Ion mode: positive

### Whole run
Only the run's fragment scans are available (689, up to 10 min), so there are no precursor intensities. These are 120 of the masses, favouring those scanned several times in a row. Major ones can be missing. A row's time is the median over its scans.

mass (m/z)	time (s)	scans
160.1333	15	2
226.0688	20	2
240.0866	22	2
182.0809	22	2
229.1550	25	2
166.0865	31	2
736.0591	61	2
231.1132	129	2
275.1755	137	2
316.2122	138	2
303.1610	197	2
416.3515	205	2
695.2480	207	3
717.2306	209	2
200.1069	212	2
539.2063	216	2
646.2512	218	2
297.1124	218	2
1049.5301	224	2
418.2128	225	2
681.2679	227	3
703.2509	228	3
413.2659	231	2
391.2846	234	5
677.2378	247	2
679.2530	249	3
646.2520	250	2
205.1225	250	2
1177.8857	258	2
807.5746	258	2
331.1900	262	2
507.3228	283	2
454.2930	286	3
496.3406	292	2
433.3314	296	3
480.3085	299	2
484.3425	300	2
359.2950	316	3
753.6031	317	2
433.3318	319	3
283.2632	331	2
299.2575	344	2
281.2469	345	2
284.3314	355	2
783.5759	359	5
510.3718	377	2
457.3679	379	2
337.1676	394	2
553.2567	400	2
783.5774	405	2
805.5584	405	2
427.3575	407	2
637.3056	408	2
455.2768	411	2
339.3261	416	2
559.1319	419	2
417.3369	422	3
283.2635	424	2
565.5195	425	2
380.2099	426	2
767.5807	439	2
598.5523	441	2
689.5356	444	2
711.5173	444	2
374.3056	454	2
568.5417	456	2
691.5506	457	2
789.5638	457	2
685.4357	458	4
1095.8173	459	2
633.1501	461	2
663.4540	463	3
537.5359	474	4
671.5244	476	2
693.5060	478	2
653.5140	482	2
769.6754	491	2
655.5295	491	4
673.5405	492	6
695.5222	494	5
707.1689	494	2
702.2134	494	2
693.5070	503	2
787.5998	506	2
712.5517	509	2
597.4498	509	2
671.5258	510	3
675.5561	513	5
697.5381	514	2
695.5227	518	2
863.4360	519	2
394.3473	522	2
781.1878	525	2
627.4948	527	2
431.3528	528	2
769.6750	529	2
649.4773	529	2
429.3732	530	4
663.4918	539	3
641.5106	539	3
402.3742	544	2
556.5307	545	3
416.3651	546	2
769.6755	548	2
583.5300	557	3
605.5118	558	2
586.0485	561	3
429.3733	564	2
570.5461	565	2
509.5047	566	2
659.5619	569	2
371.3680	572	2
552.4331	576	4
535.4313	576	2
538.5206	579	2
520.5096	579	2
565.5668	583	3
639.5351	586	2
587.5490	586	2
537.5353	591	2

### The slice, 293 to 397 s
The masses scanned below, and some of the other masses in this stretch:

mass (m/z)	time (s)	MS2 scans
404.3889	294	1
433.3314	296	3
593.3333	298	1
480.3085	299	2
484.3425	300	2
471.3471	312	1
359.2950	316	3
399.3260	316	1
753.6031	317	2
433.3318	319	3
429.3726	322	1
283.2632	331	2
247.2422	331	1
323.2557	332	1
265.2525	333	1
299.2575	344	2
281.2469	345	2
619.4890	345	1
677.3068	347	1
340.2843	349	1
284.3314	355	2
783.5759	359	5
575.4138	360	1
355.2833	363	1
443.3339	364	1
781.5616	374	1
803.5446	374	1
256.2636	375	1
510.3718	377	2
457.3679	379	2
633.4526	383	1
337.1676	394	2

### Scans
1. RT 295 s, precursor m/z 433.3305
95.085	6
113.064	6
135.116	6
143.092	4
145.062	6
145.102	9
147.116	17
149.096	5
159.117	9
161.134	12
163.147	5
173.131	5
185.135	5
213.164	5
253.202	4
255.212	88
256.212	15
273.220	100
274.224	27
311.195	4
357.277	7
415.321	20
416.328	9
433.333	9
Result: [M+H]+ of C27H44O4; a weak lead is Barbourgenin, CC1C2C(CC3C4CCC5CC(O)CCC5(C)C4CCC32C)OC12CCC(CO)CO2 or something close to it.
Peak formulas, by exact mass: 433.333 C27H45O4+ precursor | 415.321 C27H43O3+ (loss of H2O) | 273.220 C19H29O+ | 255.212 C19H27+ | 213.164 C16H21+ | 163.147 C12H19+ | 159.117 C12H15+ | 149.096 C10H13O+ | 135.116 C10H15+ | 95.085 C7H11+

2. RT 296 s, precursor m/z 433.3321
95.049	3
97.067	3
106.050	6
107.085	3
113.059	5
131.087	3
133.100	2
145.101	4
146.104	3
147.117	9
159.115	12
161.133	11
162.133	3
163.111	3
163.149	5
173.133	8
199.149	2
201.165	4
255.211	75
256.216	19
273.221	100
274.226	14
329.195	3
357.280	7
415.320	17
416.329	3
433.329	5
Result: [M+H]+ of C27H44O4; a weak lead is Barbourgenin, CC1C2C(CC3C4CCC5CC(O)CCC5(C)C4CCC32C)OC12CCC(CO)CO2 or something close to it.
Peak formulas, by exact mass: 433.329 C27H45O4+ precursor | 415.320 C27H43O3+ (loss of H2O) | 357.280 C24H37O2+ (loss of C3H8O2) | 273.221 C19H29O+ | 255.211 C19H27+ | 173.133 C13H17+ | 163.149 C12H19+ | 161.133 C12H17+ | 147.117 C11H15+

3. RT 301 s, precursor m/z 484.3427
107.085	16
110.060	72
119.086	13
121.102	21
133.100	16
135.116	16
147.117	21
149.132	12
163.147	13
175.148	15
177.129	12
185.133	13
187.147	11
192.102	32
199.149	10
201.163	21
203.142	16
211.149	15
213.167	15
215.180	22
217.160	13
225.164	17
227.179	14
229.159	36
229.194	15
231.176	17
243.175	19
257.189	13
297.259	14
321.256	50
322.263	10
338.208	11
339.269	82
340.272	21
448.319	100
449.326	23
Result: C30H46NO4+; most likely C30H45NO4 as [M+H]+. No structure assigned. Class: Steroids and steroid derivatives.
Peak formulas, by exact mass: 339.269 C24H35O+ | 321.256 C24H33+ | 297.259 C22H33+ | 257.189 C18H25O+ | 243.175 C17H23O+ | 229.159 C16H21O+ | 227.179 C17H23+ | 225.164 C17H21+ | 215.180 C16H23+ | 203.142 C14H19O+ | 192.102 C11H14NO2+ | 185.133 C14H17+ | 175.148 C13H19+ | 149.132 C11H17+ | 147.117 C11H15+ | 119.086 C9H11+ | 110.060 C6H8NO+ | 107.085 C8H11+
Possible structures for C30H45NO4 [M+H]+ (probability): 0.13 CC(CCC(=O)Nc1ccccc1O)C1CCC2C3CCC4CC(O)CCC4(C)C3CC(O)C12C (in silico) | 0.87 none of these

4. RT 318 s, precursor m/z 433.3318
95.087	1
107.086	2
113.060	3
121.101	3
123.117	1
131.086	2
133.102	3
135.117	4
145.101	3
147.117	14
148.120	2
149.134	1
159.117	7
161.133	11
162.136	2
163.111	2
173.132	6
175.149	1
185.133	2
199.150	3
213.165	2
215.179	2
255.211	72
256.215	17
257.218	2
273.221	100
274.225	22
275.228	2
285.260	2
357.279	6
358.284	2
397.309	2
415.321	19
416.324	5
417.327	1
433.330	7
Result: [M+H]+ of C27H44O4; a weak lead is Barbourgenin, CC1C2C(CC3C4CCC5CC(O)CCC5(C)C4CCC32C)OC12CCC(CO)CO2 or something close to it.
Peak formulas, by exact mass: 433.330 C27H45O4+ precursor | 415.321 C27H43O3+ (loss of H2O) | 357.279 C24H37O2+ (loss of C3H8O2) | 273.221 C19H29O+ | 255.211 C19H27+ | 173.132 C13H17+ | 161.133 C12H17+ | 159.117 C12H15+ | 147.117 C11H15+ | 135.117 C10H15+

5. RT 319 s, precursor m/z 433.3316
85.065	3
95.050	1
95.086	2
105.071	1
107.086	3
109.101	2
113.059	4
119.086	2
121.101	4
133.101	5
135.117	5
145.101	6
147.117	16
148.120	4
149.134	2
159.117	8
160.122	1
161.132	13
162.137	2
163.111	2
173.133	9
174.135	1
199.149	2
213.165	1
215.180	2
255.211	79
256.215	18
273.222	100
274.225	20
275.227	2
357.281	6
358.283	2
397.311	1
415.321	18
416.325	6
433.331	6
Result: [M+H]+ of C27H44O4; a weak lead is Barbourgenin, CC1C2C(CC3C4CCC5CC(O)CCC5(C)C4CCC32C)OC12CCC(CO)CO2 or something close to it.
Peak formulas, by exact mass: 433.331 C27H45O4+ precursor | 415.321 C27H43O3+ (loss of H2O) | 273.222 C19H29O+ | 255.211 C19H27+ | 173.133 C13H17+ | 161.132 C12H17+ | 159.117 C12H15+ | 147.117 C11H15+ | 145.101 C11H13+ | 135.117 C10H15+ | 133.101 C10H13+ | 121.101 C9H13+

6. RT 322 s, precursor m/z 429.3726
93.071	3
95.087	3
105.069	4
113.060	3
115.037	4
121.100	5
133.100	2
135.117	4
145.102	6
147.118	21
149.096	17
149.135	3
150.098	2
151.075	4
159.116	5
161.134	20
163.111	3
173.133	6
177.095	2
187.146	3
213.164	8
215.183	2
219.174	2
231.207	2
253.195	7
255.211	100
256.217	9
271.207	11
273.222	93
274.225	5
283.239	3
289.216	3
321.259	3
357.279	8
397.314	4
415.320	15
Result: C29H49O2+; most likely C29H48O2 as [M+H]+. No structure assigned.
Peak formulas, by exact mass: 357.279 C24H37O2+ (loss of C5H12) | 273.222 C19H29O+ | 271.207 C19H27O+ | 255.211 C19H27+ | 213.164 C16H21+ | 173.133 C13H17+ | 159.116 C12H15+ | 151.075 C9H11O2+ | 149.096 C10H13O+ | 147.118 C11H15+ | 145.102 C11H13+ | 135.117 C10H15+
Possible structures for C29H48O2 [M+H]+ (probability): 0.07 24Z-ethylidene-cholest-5-en-3beta,22S-diol, CC=C(CC(O)C(C)C1CCC2C3CC=C4CC(O)CCC4(C)C3CCC12C)C(C)C | 0.04 CCC(C(C)C)C1OC1C(C)C1CCC2C3CC=C4CC(O)CCC4(C)C3CCC12C | 0.89 none of these

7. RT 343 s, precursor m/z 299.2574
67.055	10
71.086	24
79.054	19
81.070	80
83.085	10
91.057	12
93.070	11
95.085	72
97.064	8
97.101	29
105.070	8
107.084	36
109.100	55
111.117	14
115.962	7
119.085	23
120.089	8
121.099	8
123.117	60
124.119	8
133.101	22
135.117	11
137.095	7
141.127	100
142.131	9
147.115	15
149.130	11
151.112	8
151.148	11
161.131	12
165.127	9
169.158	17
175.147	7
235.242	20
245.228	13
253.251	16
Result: [M+H]+ of C18H34O3; best candidate, uncertain: 10-Oxooctadecanoic acid, CCCCCCCCC(=O)CCCCCCCCC(=O)O.
Peak formulas, by exact mass: 235.242 C17H31+ (loss of CH2O2 + H2O) | 169.158 C11H21O+ | 151.148 C11H19+ | 151.112 C10H15O+ | 141.127 C9H17O+ | 135.117 C10H15+ | 133.101 C10H13+ | 123.117 C9H15+ | 119.085 C9H11+ | 111.117 C8H15+ | 109.100 C8H13+ | 105.070 C8H9+ | 97.101 C7H13+ | 97.064 C6H9O+ | 95.085 C7H11+ | 93.070 C7H9+ | 83.085 C6H11+ | 81.070 C6H9+ | 79.054 C6H7+ | 71.086 C5H11+ | 67.055 C5H7+
Possible structures for C18H34O3 [M+H]+ (probability): 0.65 10-Oxooctadecanoic acid, CCCCCCCCC(=O)CCCCCCCCC(=O)O | 0.35 none of these

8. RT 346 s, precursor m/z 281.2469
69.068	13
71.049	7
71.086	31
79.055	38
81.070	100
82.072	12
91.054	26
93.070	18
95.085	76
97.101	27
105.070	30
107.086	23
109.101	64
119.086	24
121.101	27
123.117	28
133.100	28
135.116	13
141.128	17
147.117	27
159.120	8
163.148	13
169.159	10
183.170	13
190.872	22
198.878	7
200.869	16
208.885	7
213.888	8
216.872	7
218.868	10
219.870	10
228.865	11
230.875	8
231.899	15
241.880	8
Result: Comes out with scan 7, and the two masses fit one molecule, C18H34O3, as [M+H]+ there and [M+H-H2O]+ here. A weak lead: FA 18:1;O, C18H34O3, [M+H-H2O]+.
Peak formulas, by exact mass: 169.159 C11H21O+ | 163.148 C12H19+ | 147.117 C11H15+ | 141.128 C9H17O+ | 133.100 C10H13+ | 123.117 C9H15+ | 121.101 C9H13+ | 119.086 C9H11+ | 109.101 C8H13+ | 107.086 C8H11+ | 105.070 C8H9+ | 97.101 C7H13+ | 95.085 C7H11+ | 93.070 C7H9+ | 91.054 C7H7+ | 81.070 C6H9+ | 79.055 C6H7+ | 71.086 C5H11+ | 71.049 C4H7O+

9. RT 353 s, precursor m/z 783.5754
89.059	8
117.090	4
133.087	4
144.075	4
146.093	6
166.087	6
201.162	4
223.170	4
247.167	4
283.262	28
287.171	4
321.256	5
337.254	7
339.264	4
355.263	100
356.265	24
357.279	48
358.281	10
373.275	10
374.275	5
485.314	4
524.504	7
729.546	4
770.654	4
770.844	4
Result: [M+H]+ of C48H78O8; a weak lead is CC(CCC(=O)O)C1CCC2C3C(O)CC4CC(OC(=O)CCC(C)C5CCC6C7C(O)CC8CC(O)CCC8(C)C7CC(O)C56C)CCC4(C)C3CCC12C or something close to it.
Peak formulas, by exact mass: 729.546 C48H73O5+ (loss of 3 H2O) | 373.275 C24H37O3+ | 357.279 C24H37O2+ | 355.263 C24H35O2+ | 337.254 C24H33O+ | 283.262 C18H35O2+ | 223.170 C14H23O2+
Possible structures for C48H78O8 [M+H]+ (probability): 0.24 CC(CCC(=O)O)C1CCC2C3C(O)CC4CC(OC(=O)CCC(C)C5CCC6C7C(O)CC8CC(O)CCC8(C)C7CC(O)C56C)CCC4(C)C3CCC12C | 0.12 CC(CCC(=O)OC1CCC2(C)C(C1)CC(O)C1C2CC(O)C2(C)C(C(C)CCC(=O)O)CCC12)C1CCC2C3CCC4CC(O)CCC4(C)C3CC(O)C12C | 0.07 CC(CCC(=O)OC1CCC2(C)C(C1)CC(O)C1C2CC(O)C2(C)C(C(C)CCC(=O)O)CCC12)C1CCC2C3C(O)CC4CC(O)CCC4(C)C3CCC12C | 0.57 none of these

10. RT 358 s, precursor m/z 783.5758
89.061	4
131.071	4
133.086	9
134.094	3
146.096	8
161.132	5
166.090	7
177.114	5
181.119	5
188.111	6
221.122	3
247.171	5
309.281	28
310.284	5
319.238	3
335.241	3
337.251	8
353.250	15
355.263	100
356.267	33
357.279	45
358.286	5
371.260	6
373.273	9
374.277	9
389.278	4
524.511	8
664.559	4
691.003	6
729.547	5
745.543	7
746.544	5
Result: [M+H]+ of C48H78O8; a weak lead is CC(CCC(=O)O)C1CCC2C3C(O)CC4CC(OC(=O)CCC(C)C5CCC6C7C(O)CC8CC(O)CCC8(C)C7CC(O)C56C)CCC4(C)C3CCC12C or something close to it. This scan alone may not settle the call.
Peak formulas, by exact mass: 729.547 C48H73O5+ (loss of 3 H2O) | 373.273 C24H37O3+ | 371.260 C24H35O3+ | 357.279 C24H37O2+ | 355.263 C24H35O2+ | 337.251 C24H33O+ | 131.071 C6H11O3+
Possible structures for C48H78O8 [M+H]+ (probability): 0.27 CC(CCC(=O)O)C1CCC2C3C(O)CC4CC(OC(=O)CCC(C)C5CCC6C7C(O)CC8CC(O)CCC8(C)C7CC(O)C56C)CCC4(C)C3CCC12C | 0.07 CC(CCC(=O)OC1CCC2(C)C(C1)CC(O)C1C2CC(O)C2(C)C(C(C)CCC(=O)O)CCC12)C1CCC2C3CCC4CC(O)CCC4(C)C3CC(O)C12C | 0.05 CC(CCC(=O)OC1CCC2(C)C(C1)CC(O)C1C2CC(O)C2(C)C(C(C)CCC(=O)O)CCC12)C1CCC2C3C(O)CC4CC(O)CCC4(C)C3CCC12C | 0.61 none of these

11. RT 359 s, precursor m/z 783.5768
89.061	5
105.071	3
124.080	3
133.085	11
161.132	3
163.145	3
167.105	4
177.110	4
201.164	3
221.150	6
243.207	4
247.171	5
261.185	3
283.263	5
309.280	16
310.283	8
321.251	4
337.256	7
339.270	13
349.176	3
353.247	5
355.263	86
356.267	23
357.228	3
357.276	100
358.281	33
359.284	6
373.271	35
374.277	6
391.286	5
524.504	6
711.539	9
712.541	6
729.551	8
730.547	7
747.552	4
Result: Best ion formula, uncertain: C48H79O8+. This scan alone may not settle the call.

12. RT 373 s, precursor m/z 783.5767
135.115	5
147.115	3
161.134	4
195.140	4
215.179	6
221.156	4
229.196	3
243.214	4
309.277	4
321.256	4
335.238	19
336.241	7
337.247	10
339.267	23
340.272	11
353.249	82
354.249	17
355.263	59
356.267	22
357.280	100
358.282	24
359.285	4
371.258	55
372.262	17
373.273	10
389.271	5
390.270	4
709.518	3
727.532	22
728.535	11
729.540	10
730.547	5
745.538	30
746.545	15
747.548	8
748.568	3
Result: C48H79O8+; most likely C48H78O8 as [M+H]+. No structure assigned.
Peak formulas, by exact mass: 728.535 C48H72O5+• | 373.273 C24H37O3+ | 371.258 C24H35O3+ | 357.280 C24H37O2+ | 355.263 C24H35O2+ | 353.249 C24H33O2+ | 339.267 C24H35O+ | 335.238 C24H31O+ | 215.179 C16H23+
Possible structures for C48H78O8 [M+H]+ (probability): 0.16 CC(CCC(=O)O)C1CCC2C3C(O)CC4CC(OC(=O)CCC(C)C5CCC6C7C(O)CC8CC(O)CCC8(C)C7CC(O)C56C)CCC4(C)C3CCC12C | 0.12 CC(CCC(=O)OC1CCC2(C)C(C1)CC(O)C1C2CC(O)C2(C)C(C(C)CCC(=O)O)CCC12)C1CCC2C3C(O)CC4CC(O)CCC4(C)C3CCC12C | 0.10 CC(CCC(=O)OC1CCC2(C)C(C1)CC(O)C1C2CC(O)C2(C)C(C(C)CCC(=O)O)CCC12)C1CCC2C3CCC4CC(O)CCC4(C)C3CC(O)C12C | 0.62 none of these

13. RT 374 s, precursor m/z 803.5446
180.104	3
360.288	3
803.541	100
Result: C48H76NaO8+; most likely C48H76O8 as [M+Na]+. No structure assigned. Class: Steroids and steroid derivatives. Another ion of the same compound would help confirm this.

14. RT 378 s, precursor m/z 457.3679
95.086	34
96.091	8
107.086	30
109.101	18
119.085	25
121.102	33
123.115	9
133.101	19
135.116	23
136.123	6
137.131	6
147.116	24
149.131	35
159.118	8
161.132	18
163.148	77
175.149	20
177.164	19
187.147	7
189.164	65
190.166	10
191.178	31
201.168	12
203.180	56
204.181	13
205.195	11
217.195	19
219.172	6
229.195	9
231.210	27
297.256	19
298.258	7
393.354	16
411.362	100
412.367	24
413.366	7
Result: C30H49O3+; most likely C30H48O3 as [M+H]+. No structure assigned.
Peak formulas, by exact mass: 411.362 C29H47O+ (loss of CH2O2) | 231.210 C17H27+ | 229.195 C17H25+ | 217.195 C16H25+ | 205.195 C15H25+ | 203.180 C15H23+ | 189.164 C14H21+ | 177.164 C13H21+ | 175.149 C13H19+ | 163.148 C12H19+ | 161.132 C12H17+ | 159.118 C12H15+ | 133.101 C10H13+ | 121.102 C9H13+ | 119.085 C9H11+ | 109.101 C8H13+ | 107.086 C8H11+ | 95.086 C7H11+

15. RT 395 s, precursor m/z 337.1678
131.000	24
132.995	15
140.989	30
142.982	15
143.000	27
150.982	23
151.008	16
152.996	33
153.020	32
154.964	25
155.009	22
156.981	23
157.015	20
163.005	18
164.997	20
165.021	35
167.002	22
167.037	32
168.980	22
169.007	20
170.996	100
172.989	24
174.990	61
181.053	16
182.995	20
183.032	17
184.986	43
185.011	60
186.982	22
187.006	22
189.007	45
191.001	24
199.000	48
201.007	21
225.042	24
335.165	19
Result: Reads as metal adduct ion.

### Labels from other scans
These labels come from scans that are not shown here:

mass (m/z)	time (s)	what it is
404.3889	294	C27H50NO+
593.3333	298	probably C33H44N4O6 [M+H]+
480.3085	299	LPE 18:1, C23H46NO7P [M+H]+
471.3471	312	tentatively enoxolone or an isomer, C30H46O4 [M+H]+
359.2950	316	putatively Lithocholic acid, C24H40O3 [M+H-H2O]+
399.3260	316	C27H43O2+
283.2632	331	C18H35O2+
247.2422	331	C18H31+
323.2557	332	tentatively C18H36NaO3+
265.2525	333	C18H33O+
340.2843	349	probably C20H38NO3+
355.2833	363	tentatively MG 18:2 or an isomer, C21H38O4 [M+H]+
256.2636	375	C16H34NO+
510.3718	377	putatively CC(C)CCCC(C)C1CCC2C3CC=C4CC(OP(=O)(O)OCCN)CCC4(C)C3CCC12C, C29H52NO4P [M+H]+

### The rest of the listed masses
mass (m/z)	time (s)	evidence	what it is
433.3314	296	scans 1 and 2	tentatively Barbourgenin or an isomer, C27H44O4 [M+H]+
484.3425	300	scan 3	probably C30H45NO4 [M+H]+
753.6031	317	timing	probably [2M+H]+ of the molecule that gives 359.2950 (putatively Lithocholic acid)
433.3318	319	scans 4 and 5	tentatively Barbourgenin or an isomer, C27H44O4 [M+H]+
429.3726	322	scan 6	probably C29H48O2 [M+H]+
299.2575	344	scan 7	tentatively 10-Oxooctadecanoic acid, C18H34O3 [M+H]+
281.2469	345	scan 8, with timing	probably [M+H-H2O]+ of the molecule that gives 299.2575 (tentatively 10-Oxooctadecanoic acid)
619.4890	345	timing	probably [2M+Na]+ of the molecule that gives 299.2575 (tentatively 10-Oxooctadecanoic acid)
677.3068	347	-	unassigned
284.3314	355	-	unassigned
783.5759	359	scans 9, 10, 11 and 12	tentatively CC(CCC(=O)O)C1CCC2C3C(O)CC4CC(OC(=O)CCC(C)C5CCC6C7C(O)CC8CC(O)CCC8(C)C7CC(O)C56C)CCC4(C)C3CCC12C or an isomer, C48H78O8 [M+H]+
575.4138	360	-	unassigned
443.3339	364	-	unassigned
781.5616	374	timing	probably [M+H]+ of the molecule that gives 803.5446 (C48H76O8)
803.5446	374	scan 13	probably C48H76O8 [M+Na]+
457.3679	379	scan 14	probably C30H48O3 [M+H]+
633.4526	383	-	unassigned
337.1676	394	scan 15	probably a metal adduct ion

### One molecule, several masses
- At 316 s, 2 masses probably come from one molecule, putatively Lithocholic acid (C24H40O3): 359.2950 [M+H-H2O]+ and 753.6031 [2M+H]+.
- At 344 s, 3 masses probably come from one molecule, tentatively 10-Oxooctadecanoic acid (C18H34O3): 299.2575 [M+H]+, 281.2469 [M+H-H2O]+ and 619.4890 [2M+Na]+.
- At 374 s, 2 masses probably come from one molecule, C48H76O8: 803.5446 [M+Na]+ and 781.5616 [M+H]+.